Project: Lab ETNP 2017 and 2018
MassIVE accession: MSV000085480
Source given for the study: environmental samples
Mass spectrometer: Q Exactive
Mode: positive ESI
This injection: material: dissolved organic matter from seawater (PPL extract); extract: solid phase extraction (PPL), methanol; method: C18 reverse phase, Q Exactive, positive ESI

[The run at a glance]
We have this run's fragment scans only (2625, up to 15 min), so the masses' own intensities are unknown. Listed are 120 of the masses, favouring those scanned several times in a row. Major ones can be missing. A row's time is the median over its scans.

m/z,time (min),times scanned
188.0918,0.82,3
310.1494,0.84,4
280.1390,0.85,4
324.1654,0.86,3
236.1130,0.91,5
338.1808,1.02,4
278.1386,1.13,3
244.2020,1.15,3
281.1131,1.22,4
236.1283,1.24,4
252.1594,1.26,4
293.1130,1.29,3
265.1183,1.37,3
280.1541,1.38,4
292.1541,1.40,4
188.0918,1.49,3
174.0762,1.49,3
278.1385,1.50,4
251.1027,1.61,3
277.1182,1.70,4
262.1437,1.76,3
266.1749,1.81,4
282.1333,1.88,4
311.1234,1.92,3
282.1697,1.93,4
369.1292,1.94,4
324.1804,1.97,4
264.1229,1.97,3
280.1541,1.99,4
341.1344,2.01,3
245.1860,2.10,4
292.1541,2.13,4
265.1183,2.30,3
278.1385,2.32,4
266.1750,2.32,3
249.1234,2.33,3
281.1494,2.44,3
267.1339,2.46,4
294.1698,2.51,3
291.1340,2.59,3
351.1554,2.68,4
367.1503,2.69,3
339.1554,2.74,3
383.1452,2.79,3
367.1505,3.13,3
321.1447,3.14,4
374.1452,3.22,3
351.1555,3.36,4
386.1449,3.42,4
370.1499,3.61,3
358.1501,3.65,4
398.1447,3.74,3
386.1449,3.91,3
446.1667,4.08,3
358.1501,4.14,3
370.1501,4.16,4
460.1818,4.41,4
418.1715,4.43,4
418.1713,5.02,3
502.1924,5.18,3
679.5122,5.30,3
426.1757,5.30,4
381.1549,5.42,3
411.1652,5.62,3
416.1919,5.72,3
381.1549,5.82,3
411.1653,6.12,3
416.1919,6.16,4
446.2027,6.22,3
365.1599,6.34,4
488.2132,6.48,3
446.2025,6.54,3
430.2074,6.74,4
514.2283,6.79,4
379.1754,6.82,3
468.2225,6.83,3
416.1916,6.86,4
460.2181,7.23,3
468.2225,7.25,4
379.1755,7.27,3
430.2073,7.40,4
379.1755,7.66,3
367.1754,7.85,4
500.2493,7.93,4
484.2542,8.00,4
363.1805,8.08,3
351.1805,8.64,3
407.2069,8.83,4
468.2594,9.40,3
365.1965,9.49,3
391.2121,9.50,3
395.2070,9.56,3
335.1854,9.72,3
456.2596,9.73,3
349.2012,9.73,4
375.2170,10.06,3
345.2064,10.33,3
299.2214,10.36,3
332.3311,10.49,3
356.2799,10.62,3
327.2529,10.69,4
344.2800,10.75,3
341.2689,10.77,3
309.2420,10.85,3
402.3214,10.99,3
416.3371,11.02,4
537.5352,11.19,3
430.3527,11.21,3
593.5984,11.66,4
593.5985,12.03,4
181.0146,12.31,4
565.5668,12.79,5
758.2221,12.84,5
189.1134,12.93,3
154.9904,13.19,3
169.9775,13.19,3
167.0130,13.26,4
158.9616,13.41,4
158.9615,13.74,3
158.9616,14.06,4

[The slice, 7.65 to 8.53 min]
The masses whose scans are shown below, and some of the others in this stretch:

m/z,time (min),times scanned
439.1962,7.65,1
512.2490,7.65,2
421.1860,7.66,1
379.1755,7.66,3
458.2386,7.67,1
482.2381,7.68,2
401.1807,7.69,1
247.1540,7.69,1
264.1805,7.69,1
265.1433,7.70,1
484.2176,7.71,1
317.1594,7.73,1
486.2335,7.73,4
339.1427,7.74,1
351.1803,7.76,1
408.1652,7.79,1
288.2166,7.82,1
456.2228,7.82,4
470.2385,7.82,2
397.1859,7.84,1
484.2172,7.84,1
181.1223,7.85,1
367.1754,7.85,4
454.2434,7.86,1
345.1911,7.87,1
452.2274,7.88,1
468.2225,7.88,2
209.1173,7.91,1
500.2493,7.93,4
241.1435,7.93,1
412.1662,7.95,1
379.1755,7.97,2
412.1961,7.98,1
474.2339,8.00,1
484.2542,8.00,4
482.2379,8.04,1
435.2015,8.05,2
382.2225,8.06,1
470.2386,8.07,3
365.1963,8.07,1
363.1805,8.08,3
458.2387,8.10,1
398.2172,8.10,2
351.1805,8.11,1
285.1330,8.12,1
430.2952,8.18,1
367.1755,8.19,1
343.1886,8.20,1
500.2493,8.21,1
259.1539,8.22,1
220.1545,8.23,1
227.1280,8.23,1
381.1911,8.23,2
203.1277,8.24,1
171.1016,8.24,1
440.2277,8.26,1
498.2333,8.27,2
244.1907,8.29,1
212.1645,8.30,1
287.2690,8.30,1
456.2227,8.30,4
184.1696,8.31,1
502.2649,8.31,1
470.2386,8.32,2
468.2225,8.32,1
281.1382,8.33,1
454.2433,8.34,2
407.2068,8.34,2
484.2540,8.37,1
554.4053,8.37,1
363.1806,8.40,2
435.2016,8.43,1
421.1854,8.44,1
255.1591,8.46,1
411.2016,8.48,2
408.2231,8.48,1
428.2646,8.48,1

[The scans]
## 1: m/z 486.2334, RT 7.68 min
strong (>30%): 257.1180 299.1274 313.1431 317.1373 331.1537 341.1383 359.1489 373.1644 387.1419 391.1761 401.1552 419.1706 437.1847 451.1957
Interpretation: C23H36NO10+; most likely C23H32O10 as [M+NH4]+. No structure assigned.

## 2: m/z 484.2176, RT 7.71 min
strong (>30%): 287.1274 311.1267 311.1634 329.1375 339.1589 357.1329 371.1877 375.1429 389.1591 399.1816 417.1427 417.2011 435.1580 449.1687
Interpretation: Composition C23H34NO10+; not identified further. This scan alone may not settle the call.

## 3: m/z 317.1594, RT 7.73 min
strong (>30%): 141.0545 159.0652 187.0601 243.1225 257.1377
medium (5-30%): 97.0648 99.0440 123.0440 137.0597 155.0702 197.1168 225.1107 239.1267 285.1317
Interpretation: C15H25O7+; most likely C15H24O7 as [M+H]+. No structure assigned.
Peak formulas, by exact mass:
97.0648 = C6H9O+
99.0440 = C5H7O2+
123.0440 = C7H7O2+ (C8H18O5 lost)
137.0597 = C8H9O2+ (C7H16O5 lost)
141.0545 = C7H9O3+ (C8H16O4 lost)
155.0702 = C8H11O3+ (C7H14O4 lost)
159.0652 = C7H11O4+ (C8H14O3 lost)
187.0601 = C8H11O5+ (C7H14O2 lost)
197.1168 = C11H17O3+ (C4H8O4 lost)
243.1225 = C12H19O5+ (C3H6O2 lost)
257.1377 = C13H21O5+ (C2H4O2 lost)

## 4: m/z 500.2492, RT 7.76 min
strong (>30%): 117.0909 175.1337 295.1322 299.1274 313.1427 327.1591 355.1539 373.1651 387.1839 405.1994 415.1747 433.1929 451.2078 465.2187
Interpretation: Tentative composition C24H38NO10+. This scan alone may not settle the call.

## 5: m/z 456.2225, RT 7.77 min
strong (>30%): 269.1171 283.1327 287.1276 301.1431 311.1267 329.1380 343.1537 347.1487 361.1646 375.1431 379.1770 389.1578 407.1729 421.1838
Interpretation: C22H34NO9+; most likely C22H30O9 as [M+NH4]+. No structure assigned.
Peak formulas, by exact mass:
311.1267 = C19H19O4+
329.1380 = C19H21O5+
343.1537 = C20H23O5+
347.1487 = C19H23O6+
361.1646 = C20H25O6+
375.1431 = C20H23O7+

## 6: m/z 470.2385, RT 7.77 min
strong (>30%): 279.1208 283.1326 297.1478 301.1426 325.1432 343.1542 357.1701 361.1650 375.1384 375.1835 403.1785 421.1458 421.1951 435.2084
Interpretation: Composition C23H36NO9+; not identified further.

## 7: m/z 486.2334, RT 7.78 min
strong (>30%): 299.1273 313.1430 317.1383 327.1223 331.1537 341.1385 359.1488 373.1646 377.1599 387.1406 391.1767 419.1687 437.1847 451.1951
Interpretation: C23H36NO10+; most likely C23H32O10 as [M+NH4]+. No structure assigned.

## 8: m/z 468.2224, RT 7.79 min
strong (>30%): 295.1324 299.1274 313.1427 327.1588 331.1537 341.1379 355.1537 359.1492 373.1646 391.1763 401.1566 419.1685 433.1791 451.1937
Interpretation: Composition C23H34NO9+; not identified further.
Peak formulas, by exact mass:
327.1588 = C20H23O4+
331.1537 = C19H23O5+ (C4H11NO4 lost)
341.1379 = C20H21O5+
355.1537 = C21H23O5+
359.1492 = C20H23O6+
373.1646 = C21H25O6+
391.1763 = C21H27O7+ (C2H7NO2 lost)

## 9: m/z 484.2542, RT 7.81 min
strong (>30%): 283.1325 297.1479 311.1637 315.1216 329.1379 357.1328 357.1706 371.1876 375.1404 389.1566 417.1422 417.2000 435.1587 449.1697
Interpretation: Tentative composition C24H38NO9+. This scan alone may not settle the call. Much of the strong signal is not assigned to this ion.

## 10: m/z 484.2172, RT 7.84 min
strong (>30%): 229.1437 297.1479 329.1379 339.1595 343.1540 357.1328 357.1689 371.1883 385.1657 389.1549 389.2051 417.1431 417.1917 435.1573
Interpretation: Composition C23H34NO10+; not identified further. This scan alone may not settle the call.

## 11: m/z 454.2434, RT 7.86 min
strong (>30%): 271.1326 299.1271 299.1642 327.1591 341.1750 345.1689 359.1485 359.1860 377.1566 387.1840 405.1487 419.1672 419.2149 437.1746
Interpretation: C23H36NO8+; most likely C23H32O8 as [M+NH4]+. No structure assigned. Much of the strong signal is not assigned to this ion.

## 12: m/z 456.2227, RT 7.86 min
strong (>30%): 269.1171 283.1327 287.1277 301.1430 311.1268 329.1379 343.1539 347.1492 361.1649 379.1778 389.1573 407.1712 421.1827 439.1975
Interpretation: C22H34NO9+; most likely C22H30O9 as [M+NH4]+. No structure assigned.

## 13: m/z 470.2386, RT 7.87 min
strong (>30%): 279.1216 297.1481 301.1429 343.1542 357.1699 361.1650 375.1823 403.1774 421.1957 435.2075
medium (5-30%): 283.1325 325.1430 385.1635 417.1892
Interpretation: C23H36NO9+; most likely C23H32O9 as [M+NH4]+. No structure assigned.

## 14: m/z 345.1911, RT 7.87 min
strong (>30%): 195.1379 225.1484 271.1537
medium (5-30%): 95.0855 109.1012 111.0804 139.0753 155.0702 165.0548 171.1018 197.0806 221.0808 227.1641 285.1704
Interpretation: C17H29O7+; most likely C17H28O7 as [M+H]+. No structure assigned.
Peak formulas, by exact mass:
95.0855 = C7H11+
109.1012 = C8H13+
111.0804 = C7H11O+
139.0753 = C8H11O2+
155.0702 = C8H11O3+ (C9H18O4 lost)
165.0548 = C9H9O3+
171.1018 = C9H15O3+ (C8H14O4 lost)
195.1379 = C12H19O2+ (C5H10O5 lost)
197.0806 = C10H13O4+ (C7H16O3 lost)
225.1484 = C13H21O3+ (C4H8O4 lost)
227.1641 = C13H23O3+ (C4H6O4 lost)
271.1537 = C14H23O5+ (C3H6O2 lost)
285.1704 = C15H25O5+ (C2H4O2 lost)

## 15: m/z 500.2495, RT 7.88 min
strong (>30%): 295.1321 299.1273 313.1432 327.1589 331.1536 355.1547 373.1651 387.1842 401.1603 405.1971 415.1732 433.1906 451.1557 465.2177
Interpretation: Tentative composition C24H38NO10+. This scan alone may not settle the call.

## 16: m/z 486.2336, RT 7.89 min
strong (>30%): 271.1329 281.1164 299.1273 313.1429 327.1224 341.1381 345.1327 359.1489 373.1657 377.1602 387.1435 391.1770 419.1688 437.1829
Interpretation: C23H36NO10+; most likely C23H32O10 as [M+NH4]+. No structure assigned.

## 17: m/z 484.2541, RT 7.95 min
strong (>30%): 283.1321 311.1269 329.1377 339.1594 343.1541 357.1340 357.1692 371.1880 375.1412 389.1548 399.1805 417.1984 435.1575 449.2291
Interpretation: Tentative composition C24H38NO9+. Much of the strong signal is not assigned to this ion.

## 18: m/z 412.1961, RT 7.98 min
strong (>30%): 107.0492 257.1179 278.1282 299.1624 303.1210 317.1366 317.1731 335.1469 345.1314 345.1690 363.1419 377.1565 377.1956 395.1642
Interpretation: Tentative composition C20H30NO8+. This ion alone may not settle the call.

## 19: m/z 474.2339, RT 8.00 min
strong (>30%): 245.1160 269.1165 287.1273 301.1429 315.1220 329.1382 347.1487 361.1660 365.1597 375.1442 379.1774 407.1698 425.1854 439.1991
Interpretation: Tentative composition C22H36NO10+.
Peak formulas, by exact mass:
329.1382 = C19H21O5+
347.1487 = C19H23O6+
365.1597 = C19H25O7+
375.1442 = C20H23O7+
407.1698 = C21H27O8+

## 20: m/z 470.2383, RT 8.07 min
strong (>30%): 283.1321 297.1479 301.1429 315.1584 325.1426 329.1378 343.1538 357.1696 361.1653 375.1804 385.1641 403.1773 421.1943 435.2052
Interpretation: Composition C23H36NO9+; not identified further.

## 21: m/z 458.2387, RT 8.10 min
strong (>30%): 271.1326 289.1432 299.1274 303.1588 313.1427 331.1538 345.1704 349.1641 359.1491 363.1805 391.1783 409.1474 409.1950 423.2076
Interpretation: Composition C22H36NO9+; not identified further.

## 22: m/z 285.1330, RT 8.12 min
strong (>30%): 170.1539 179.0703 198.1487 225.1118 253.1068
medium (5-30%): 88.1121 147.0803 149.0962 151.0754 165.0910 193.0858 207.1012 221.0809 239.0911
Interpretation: C14H21O6+; most likely C14H20O6 as [M+H]+. No structure assigned.

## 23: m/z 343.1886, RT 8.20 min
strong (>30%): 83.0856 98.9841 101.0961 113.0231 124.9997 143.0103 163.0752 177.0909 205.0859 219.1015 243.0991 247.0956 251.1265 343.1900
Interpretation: C14H32O7P+; most likely C14H31O7P as [M+H]+. No structure assigned.
Peak formulas, by exact mass:
83.0856 = C6H11+
98.9841 = H4O4P+
101.0961 = C6H13O+
113.0231 = C5H5O3+
124.9997 = C2H6O4P+
143.0103 = C2H8O5P+
163.0752 = C10H11O2+
177.0909 = C11H13O2+
243.0991 = C8H20O6P+ (C6H12O lost)
343.1900 = C14H32O7P+ precursor
Structure candidates for C14H31O7P [M+H]+, most likely first:
bis(2-butoxyethyl) 2-hydroxyethyl phosphate, CCCCOCCOP(=O)(OCCO)OCCOCCCC: 0.18
not listed: 0.82

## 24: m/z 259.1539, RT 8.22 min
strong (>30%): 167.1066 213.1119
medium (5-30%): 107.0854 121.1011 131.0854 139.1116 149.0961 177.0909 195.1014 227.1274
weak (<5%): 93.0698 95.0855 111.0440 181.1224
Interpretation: Tentatively dimethyl 4-oxoundecanedioate, COC(=O)CCCCCCC(=O)CCC(=O)OC or a related isomer (C13H22O5, [M+H]+).
Peak formulas, by exact mass:
95.0855 = C7H11+ (C6H12O5 lost)
107.0854 = C8H11+ (C5H12O5 lost)
111.0440 = C6H7O2+ (C7H16O3 lost)
121.1011 = C9H13+ (C4H10O5 lost)
131.0854 = C10H11+
139.1116 = C9H15O+ (C4H8O4 lost)
149.0961 = C10H13O+
167.1066 = C10H15O2+ (C3H8O3 lost)
177.0909 = C11H13O2+
181.1224 = C11H17O2+ (C2H6O3 lost)
195.1014 = C11H15O3+
213.1119 = C11H17O4+ (C2H6O lost)
227.1274 = C12H19O4+ (CH4O lost)
Structure candidates for C13H22O5 [M+H]+, most likely first:
dimethyl 4-oxoundecanedioate, COC(=O)CCCCCCC(=O)CCC(=O)OC: 0.14
not listed: 0.86

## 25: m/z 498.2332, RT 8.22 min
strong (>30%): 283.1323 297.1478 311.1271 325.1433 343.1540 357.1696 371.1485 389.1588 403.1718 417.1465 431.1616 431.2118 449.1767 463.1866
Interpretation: C24H36NO10+; most likely C24H32O10 as [M+NH4]+. No structure assigned. This scan alone may not settle the call.
Peak formulas, by exact mass:
357.1696 = C21H25O5+
371.1485 = C21H23O6+
389.1588 = C21H25O7+

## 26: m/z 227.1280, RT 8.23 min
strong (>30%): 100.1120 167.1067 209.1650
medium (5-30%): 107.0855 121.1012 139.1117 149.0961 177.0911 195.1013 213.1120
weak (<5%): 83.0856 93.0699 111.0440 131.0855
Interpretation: Composition C12H19O4+; not identified further.

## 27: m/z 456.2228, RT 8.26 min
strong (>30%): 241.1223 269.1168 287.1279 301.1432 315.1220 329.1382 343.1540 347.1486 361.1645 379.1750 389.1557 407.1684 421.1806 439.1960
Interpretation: C22H34NO9+; most likely C22H30O9 as [M+NH4]+. No structure assigned.
Peak formulas, by exact mass:
241.1223 = C16H17O2+
329.1382 = C19H21O5+
343.1540 = C20H23O5+
347.1486 = C19H23O6+
361.1645 = C20H25O6+
379.1750 = C20H27O7+ (C2H7NO2 lost)
439.1960 = C22H31O9+ (NH3 lost)

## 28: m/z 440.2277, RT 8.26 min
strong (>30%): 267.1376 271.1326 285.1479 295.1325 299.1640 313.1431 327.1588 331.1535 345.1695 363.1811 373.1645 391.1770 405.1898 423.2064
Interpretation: C22H34NO8+; most likely C22H30O8 as [M+NH4]+. No structure assigned.
Peak formulas, by exact mass:
295.1325 = C19H19O3+
299.1640 = C19H23O3+
313.1431 = C19H21O4+
327.1588 = C20H23O4+
331.1535 = C19H23O5+
345.1695 = C20H25O5+
363.1811 = C20H27O6+ (C2H7NO2 lost)
373.1645 = C21H25O6+
405.1898 = C22H29O7+ (H2O + NH3 lost)

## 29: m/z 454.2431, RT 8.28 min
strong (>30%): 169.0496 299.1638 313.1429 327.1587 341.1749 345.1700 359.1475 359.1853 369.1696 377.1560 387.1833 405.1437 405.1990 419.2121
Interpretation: C23H36NO8+; most likely C23H32O8 as [M+NH4]+. No structure assigned.

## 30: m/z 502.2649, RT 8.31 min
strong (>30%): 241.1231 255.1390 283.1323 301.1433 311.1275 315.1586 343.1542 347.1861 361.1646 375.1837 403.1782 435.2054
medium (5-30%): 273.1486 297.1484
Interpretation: Tentative composition C24H40NO10+. This ion alone may not settle the call.

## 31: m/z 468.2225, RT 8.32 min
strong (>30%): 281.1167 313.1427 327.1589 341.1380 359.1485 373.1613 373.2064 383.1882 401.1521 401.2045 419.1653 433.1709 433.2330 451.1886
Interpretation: Composition C23H34NO9+; not identified further. This scan alone may not settle the call.

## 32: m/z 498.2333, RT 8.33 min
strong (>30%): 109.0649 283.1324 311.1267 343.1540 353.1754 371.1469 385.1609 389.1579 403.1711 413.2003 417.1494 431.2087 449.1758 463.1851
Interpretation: C24H36NO10+; most likely C24H32O10 as [M+NH4]+. No structure assigned.

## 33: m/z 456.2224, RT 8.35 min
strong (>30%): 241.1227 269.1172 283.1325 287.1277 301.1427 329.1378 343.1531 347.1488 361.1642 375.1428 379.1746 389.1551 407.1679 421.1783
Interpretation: Composition C22H34NO9+; not identified further.
Peak formulas, by exact mass:
241.1227 = C16H17O2+
329.1378 = C19H21O5+
343.1531 = C20H23O5+
347.1488 = C19H23O6+
361.1642 = C20H25O6+
375.1428 = C20H23O7+
379.1746 = C20H27O7+ (C2H7NO2 lost)

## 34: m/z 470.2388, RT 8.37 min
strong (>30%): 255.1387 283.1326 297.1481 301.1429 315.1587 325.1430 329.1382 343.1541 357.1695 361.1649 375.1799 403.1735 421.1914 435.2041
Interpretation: Composition C23H36NO9+; not identified further.

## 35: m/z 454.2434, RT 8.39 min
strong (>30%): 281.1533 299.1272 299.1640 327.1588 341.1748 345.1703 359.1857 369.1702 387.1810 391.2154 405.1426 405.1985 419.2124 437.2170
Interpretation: C23H36NO8+; most likely C23H32O8 as [M+NH4]+. No structure assigned.

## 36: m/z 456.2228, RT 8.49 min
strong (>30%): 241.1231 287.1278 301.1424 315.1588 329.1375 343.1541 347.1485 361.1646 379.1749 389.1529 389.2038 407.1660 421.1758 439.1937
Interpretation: Composition C22H34NO9+; not identified further.
Peak formulas, by exact mass:
241.1231 = C16H17O2+
315.1588 = C19H23O4+
329.1375 = C19H21O5+
343.1541 = C20H23O5+
347.1485 = C19H23O6+
361.1646 = C20H25O6+
379.1749 = C20H27O7+ (C2H7NO2 lost)
389.2038 = C18H31NO8+•

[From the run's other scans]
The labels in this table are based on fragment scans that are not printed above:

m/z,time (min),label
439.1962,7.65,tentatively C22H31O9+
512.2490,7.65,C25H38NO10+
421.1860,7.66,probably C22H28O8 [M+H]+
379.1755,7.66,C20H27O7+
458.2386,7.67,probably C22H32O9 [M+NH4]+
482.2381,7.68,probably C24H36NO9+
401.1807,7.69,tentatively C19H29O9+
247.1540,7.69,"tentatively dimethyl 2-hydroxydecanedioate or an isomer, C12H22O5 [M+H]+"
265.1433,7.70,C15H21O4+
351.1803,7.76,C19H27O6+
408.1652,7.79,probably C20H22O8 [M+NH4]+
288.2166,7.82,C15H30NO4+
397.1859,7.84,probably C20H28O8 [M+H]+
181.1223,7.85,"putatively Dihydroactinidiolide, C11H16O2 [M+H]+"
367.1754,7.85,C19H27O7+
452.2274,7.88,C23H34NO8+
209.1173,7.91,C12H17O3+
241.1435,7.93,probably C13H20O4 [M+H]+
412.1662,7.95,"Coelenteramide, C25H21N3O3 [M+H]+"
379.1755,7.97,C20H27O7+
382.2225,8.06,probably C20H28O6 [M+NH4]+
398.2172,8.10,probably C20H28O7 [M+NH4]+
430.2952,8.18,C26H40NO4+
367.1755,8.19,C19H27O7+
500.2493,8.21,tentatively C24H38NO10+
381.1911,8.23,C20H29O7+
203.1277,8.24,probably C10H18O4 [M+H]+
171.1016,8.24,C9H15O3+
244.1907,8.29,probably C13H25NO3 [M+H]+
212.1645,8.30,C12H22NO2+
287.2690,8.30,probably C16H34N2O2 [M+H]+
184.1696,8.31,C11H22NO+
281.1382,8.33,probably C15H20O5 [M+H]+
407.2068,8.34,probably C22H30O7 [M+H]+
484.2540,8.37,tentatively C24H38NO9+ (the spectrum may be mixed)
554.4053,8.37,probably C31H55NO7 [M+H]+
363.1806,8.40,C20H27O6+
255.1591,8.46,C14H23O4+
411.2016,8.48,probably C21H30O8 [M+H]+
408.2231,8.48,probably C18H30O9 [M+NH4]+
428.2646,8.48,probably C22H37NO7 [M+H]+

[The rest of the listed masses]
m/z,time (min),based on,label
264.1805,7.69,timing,probably [M+NH4]+ of the molecule that gives 247.1540 (tentatively dimethyl 2-hydroxydecanedioate or an isomer)
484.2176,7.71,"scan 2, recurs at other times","probably C23H34NO10+ (perhaps background, or a peak's tail)"
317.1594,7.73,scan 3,probably C15H24O7 [M+H]+
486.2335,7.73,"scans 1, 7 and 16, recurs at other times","probably C23H32O10 [M+NH4]+ (perhaps background, or a peak's tail)"
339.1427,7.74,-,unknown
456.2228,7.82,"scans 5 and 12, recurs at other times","probably C22H30O9 [M+NH4]+ (perhaps background, or a peak's tail)"
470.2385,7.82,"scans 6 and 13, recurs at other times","probably C23H32O9 [M+NH4]+ (perhaps background, or a peak's tail)"
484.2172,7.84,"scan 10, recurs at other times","probably C23H34NO10+ (perhaps background, or a peak's tail)"
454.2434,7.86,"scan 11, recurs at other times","probably C23H32O8 [M+NH4]+ (the spectrum may be mixed) (perhaps background, or a peak's tail)"
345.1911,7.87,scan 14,probably C17H28O7 [M+H]+
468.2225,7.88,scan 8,C23H34NO9+
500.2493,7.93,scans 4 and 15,tentatively C24H38NO10+
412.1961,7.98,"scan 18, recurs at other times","tentatively C20H30NO8+ (perhaps background, or a peak's tail)"
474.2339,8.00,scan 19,tentatively C22H36NO10+
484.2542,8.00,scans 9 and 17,tentatively C24H38NO9+ (the spectrum may be mixed)
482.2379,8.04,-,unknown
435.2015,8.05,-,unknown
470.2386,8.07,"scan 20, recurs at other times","probably C23H36NO9+ (perhaps background, or a peak's tail)"
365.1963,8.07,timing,probably [M+H]+ of the molecule that gives 382.2225 (C20H28O6)
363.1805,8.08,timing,probably [M+H-H2O]+ of the molecule that gives 398.2172 (C20H28O7)
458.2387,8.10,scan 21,probably C22H36NO9+
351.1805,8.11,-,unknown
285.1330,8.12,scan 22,probably C14H20O6 [M+H]+
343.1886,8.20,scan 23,probably C14H31O7P [M+H]+
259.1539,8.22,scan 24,"tentatively dimethyl 4-oxoundecanedioate or an isomer, C13H22O5 [M+H]+"
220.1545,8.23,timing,probably [M+NH4]+ of the molecule that gives 203.1277 (C10H18O4)
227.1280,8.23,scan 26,probably C12H19O4+
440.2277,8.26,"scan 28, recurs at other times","probably C22H30O8 [M+NH4]+ (perhaps background, or a peak's tail)"
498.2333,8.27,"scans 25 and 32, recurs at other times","probably C24H32O10 [M+NH4]+ (perhaps background, or a peak's tail)"
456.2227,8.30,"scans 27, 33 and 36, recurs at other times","probably C22H30O9 [M+NH4]+ (perhaps background, or a peak's tail)"
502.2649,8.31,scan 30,tentatively C24H40NO10+
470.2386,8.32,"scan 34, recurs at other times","probably C23H36NO9+ (perhaps background, or a peak's tail)"
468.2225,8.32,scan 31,probably C23H34NO9+
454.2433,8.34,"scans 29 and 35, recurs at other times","probably C23H32O8 [M+NH4]+ (perhaps background, or a peak's tail)"
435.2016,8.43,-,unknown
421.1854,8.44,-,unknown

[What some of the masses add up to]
- At 7.69 min, 2 masses probably come from one molecule, tentatively dimethyl 2-hydroxydecanedioate or an isomer (C12H22O5): 247.1540 [M+H]+ and 264.1805 [M+NH4]+.
- At 8.06 min, 2 masses probably come from one molecule, C20H28O6: 382.2225 [M+NH4]+ and 365.1963 [M+H]+.
- At 8.10 min, 2 masses probably come from one molecule, C20H28O7: 398.2172 [M+NH4]+ and 363.1805 [M+H-H2O]+.
- At 8.24 min, 2 masses probably come from one molecule, C10H18O4: 203.1277 [M+H]+ and 220.1545 [M+NH4]+.